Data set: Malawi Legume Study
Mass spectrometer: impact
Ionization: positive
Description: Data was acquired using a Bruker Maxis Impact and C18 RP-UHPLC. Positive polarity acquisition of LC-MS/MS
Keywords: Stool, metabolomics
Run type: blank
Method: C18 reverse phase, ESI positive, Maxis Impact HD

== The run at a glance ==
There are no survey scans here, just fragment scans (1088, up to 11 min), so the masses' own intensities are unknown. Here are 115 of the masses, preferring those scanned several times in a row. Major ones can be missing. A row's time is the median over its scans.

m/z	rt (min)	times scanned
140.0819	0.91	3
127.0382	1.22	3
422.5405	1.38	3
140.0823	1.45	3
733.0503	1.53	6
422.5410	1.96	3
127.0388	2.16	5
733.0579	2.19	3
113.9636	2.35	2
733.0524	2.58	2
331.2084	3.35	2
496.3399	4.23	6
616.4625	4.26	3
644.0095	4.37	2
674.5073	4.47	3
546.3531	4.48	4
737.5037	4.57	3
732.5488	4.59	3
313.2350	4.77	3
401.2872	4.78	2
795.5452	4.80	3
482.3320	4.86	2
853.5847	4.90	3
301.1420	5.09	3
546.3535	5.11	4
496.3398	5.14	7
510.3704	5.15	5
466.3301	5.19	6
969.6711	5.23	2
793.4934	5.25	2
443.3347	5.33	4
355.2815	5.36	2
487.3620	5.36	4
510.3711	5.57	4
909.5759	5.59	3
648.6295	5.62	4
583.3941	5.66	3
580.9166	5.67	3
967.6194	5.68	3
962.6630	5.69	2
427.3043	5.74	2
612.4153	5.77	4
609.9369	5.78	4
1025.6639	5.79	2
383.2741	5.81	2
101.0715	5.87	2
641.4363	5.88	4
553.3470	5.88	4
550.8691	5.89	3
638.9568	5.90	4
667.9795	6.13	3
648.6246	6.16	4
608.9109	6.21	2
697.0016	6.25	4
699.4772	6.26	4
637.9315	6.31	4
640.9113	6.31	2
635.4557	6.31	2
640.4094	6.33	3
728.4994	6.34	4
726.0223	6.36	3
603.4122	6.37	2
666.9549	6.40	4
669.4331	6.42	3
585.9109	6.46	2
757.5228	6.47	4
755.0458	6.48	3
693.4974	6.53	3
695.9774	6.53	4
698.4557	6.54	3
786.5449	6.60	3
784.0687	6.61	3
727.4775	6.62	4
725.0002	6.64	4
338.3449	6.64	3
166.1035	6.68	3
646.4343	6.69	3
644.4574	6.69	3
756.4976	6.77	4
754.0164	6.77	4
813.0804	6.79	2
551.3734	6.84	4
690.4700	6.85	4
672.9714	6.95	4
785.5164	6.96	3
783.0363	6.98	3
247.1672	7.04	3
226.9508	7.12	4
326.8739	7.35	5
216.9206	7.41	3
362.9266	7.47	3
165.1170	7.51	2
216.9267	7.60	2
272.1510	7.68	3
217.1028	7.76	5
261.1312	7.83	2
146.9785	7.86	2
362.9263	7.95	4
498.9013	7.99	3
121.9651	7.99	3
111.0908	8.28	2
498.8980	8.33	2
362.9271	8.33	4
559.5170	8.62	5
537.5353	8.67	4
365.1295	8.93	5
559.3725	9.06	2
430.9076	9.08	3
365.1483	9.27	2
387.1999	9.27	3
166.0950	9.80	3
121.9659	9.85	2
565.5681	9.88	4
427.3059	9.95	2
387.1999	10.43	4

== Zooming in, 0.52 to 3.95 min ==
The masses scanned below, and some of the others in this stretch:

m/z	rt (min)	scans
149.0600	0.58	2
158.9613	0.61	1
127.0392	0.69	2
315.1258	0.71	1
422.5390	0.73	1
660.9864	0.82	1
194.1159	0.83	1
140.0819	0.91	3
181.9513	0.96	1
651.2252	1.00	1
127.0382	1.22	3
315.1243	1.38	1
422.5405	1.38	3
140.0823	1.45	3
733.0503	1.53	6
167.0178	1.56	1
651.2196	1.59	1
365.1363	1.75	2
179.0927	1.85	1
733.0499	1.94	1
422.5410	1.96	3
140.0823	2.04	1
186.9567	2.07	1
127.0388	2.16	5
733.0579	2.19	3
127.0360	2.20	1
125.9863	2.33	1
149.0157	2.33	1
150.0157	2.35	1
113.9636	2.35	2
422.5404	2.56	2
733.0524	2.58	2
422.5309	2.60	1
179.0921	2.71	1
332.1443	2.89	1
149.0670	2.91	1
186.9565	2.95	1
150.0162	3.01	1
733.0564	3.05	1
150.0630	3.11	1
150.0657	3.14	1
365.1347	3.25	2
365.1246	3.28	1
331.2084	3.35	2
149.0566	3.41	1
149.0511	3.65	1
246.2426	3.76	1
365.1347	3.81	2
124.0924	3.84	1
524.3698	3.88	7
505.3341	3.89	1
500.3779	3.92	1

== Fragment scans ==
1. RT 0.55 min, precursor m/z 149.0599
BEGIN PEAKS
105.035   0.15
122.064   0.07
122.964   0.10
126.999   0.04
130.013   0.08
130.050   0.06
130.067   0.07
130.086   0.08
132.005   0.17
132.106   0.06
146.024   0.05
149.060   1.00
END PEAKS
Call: Tentative composition C9H9O2+.

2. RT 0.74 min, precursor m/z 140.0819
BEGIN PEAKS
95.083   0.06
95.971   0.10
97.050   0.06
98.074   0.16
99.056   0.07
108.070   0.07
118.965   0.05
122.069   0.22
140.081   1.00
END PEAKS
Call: The ion is C6H10N3O+.

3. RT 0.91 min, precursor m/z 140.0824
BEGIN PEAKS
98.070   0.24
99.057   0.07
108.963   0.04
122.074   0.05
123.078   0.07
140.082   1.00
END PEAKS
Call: Tentative composition C6H10N3O+. This scan alone may not settle the call.

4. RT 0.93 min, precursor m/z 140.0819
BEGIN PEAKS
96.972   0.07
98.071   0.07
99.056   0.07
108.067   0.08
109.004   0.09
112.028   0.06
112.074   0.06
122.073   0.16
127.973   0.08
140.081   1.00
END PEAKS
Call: Tentative composition C6H10N3O+. This scan alone may not settle the call.

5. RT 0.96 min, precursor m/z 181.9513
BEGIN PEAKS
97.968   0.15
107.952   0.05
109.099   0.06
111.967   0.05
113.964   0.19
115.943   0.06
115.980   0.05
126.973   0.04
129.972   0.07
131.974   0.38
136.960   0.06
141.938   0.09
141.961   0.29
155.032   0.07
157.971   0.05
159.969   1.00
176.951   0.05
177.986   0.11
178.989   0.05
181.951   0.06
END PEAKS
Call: Reads as inorganic or metal-containing ion.

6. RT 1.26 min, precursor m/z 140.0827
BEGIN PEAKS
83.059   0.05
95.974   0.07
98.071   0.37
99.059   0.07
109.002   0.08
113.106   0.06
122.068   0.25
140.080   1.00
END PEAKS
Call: Mass differences fit C2H2O to 98.071.

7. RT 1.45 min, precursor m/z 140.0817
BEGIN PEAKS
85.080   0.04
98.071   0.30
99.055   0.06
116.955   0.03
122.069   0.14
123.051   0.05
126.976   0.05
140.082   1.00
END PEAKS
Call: Likely formula C6H9N3O ([M+H]+, ion C6H10N3O+). This scan alone may not settle the call.
Peak assignments:
  140.082 precursor
  99.055 C4H7N2O+ (loss of C2H3N)
  98.071 C4H8N3+ (loss of C2H2O)
Possible structures for C6H9N3O [M+H]+ (probability):
  15% 4-Amino-5-hydroxymethyl-2-methylpyrimidine, Cc1ncc(CO)c(=N)[nH]1
  3% 3,5,6-trimethyl-4-oxido-1,2,4-triazin-4-ium, Cc1nnc(C)[n+]([O-])c1C
  82% not listed

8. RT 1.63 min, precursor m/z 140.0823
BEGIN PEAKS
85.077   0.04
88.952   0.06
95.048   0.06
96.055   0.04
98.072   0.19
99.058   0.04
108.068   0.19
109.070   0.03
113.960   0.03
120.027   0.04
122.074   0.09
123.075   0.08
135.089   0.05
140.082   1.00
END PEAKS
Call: Likely formula C6H9N3O ([M+H]+, ion C6H10N3O+).

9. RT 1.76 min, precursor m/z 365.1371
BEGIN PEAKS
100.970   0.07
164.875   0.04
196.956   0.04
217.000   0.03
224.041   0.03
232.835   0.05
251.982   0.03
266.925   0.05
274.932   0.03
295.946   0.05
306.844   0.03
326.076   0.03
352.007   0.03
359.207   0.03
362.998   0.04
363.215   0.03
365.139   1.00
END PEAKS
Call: Tentative composition C20H22NaO5+. Another ion of the same compound would help confirm this.

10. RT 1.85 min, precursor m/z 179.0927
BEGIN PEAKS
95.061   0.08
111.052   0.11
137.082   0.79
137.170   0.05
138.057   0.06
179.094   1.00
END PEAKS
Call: Likely formula C8H10N4O ([M+H]+, ion C8H11N4O+).
Peak assignments:
  179.094 precursor
  137.082 C6H9N4+ (loss of C2H2O)
  95.061 C5H7N2+ (loss of C3H4N2O)
Possible structures for C8H10N4O [M+H]+ (probability):
  28% CC1CC(=O)Nc2nc(N)ncc21
  11% Cc1nc(N)nc2c1CCC(=O)N2
  5% CC1CC(=O)Nc2ncnc(N)c21
  56% not listed

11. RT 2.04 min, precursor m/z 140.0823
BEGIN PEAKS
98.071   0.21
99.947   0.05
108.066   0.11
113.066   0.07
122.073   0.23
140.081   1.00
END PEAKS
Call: Likely formula C6H9N3O ([M+H]+, ion C6H10N3O+).
Peak assignments:
  140.081 precursor
  122.073 C6H8N3+ (loss of H2O)
  98.071 C4H8N3+ (loss of C2H2O)
Possible structures for C6H9N3O [M+H]+ (probability):
  36% 4-Amino-5-hydroxymethyl-2-methylpyrimidine, Cc1ncc(CO)c(=N)[nH]1
  64% not listed

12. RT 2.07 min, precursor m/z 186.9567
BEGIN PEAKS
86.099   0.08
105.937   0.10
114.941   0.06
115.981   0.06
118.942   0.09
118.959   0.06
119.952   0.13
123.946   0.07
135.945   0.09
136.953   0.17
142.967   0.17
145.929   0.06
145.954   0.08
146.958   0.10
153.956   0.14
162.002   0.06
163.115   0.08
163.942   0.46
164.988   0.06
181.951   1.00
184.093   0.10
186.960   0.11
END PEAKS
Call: Reads as inorganic or metal-containing ion.

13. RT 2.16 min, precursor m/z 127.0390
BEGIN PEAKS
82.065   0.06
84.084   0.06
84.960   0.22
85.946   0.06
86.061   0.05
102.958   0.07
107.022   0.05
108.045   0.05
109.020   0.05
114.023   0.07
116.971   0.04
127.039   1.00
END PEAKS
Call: Tentative composition C6H7O3+.

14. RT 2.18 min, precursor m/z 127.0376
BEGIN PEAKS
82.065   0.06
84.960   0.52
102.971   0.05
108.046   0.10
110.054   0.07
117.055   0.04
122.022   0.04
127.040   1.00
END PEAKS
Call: Unknown.

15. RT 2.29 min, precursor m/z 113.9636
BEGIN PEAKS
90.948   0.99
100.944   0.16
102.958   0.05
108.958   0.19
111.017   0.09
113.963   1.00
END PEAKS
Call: Probably not a sample metabolite as such: iron adduct ion, FeC2H4NO+.

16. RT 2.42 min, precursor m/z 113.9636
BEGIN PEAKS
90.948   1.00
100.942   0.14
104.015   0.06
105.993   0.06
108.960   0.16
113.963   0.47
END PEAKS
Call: Probably not a sample metabolite as such: iron adduct ion, FeC2H4NO+.

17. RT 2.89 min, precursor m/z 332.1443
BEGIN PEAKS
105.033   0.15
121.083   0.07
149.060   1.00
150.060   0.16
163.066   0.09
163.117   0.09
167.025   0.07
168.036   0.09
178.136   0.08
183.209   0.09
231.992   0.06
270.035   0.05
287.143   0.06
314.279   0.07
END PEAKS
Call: Ranked ion formulas (unconfirmed): C17H22N3O2S+ 0.12.

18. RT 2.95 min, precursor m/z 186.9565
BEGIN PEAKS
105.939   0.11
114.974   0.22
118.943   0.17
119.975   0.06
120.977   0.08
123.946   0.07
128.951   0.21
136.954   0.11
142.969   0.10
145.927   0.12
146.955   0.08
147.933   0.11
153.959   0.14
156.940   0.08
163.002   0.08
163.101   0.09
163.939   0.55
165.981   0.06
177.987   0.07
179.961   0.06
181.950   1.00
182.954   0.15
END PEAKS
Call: Reads as inorganic or metal-containing ion.

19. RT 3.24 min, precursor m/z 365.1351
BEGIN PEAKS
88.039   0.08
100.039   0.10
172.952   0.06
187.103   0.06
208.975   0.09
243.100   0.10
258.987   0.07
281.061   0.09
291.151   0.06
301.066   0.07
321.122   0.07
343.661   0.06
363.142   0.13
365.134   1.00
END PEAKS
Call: Tentative composition C20H22NaO5+. Another ion of the same compound would help confirm this.

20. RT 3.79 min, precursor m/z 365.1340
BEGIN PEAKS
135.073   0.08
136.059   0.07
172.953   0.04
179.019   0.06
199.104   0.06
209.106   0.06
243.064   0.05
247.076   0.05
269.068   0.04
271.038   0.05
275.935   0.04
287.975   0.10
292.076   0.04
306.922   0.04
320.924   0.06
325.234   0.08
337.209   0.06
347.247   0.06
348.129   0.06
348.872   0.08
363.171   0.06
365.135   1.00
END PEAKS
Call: The ion is C20H22NaO5+. Another ion of the same compound would help confirm this.

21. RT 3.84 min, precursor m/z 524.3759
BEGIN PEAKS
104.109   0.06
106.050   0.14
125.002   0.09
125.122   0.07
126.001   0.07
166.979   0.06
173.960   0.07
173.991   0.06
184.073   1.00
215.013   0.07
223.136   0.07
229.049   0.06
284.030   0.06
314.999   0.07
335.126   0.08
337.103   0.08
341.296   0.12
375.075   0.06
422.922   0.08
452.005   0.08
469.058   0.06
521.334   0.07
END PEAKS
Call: Tentative composition C26H55NO7P+. This scan alone may not settle the call.
Peak assignments:
  184.073 C5H15NO4P+
  106.050 C3H8NO3+

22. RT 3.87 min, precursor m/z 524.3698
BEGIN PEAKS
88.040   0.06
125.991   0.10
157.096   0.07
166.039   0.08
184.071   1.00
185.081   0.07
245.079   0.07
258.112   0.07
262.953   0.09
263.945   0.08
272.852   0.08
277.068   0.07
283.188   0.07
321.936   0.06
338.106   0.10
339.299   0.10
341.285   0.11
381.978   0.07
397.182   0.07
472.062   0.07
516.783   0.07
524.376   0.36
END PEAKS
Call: Tentative composition C26H55NO7P+.

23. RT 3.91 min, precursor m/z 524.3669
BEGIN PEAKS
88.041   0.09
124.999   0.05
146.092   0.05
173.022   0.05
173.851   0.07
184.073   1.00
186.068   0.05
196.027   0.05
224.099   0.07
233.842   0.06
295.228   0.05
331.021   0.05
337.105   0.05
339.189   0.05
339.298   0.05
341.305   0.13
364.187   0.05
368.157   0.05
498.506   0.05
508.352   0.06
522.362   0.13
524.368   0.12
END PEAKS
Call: The ion is C26H55NO7P+. This scan alone may not settle the call.
Peak assignments:
  341.305 C21H41O3+ (loss of C5H14NO4P)
  184.073 C5H15NO4P+
  124.999 C2H6O4P+

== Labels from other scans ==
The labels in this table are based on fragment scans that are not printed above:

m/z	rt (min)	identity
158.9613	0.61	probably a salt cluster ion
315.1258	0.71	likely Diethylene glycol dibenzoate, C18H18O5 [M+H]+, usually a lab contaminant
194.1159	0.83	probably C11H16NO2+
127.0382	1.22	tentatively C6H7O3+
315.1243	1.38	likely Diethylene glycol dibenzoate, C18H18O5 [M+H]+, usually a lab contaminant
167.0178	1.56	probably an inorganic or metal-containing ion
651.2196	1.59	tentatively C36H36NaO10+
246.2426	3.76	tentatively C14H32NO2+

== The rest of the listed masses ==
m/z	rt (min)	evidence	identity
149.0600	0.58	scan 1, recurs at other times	tentatively C9H9O2+ (perhaps background, or a peak's tail)
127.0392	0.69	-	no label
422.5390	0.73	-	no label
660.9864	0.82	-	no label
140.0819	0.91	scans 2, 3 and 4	probably C6H10N3O+
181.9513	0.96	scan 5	probably an inorganic or metal-containing ion
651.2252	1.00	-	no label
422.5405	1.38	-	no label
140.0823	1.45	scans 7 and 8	probably C6H9N3O [M+H]+
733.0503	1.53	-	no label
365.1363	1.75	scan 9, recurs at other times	tentatively C20H22NaO5+ (perhaps background, or a peak's tail)
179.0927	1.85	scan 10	probably C8H10N4O [M+H]+
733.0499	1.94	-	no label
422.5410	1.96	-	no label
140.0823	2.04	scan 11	probably C6H9N3O [M+H]+
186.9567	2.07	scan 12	probably an inorganic or metal-containing ion
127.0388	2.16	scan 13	tentatively C6H7O3+
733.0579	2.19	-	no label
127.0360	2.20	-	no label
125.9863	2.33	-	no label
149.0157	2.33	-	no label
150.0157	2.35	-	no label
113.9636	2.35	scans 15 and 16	probably an iron adduct ion
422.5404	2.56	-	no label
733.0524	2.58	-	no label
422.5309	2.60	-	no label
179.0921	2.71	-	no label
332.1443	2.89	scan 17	no label
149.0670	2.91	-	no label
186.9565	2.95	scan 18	probably an inorganic or metal-containing ion
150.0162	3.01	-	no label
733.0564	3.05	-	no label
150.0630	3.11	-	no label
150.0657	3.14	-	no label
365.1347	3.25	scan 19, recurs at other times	tentatively C20H22NaO5+ (perhaps background, or a peak's tail)
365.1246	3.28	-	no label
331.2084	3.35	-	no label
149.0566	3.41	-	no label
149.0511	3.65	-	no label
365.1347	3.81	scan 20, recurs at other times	probably C20H22NaO5+ (perhaps background, or a peak's tail)
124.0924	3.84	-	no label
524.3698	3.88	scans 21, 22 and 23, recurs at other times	tentatively C26H55NO7P+ (perhaps background, or a peak's tail)
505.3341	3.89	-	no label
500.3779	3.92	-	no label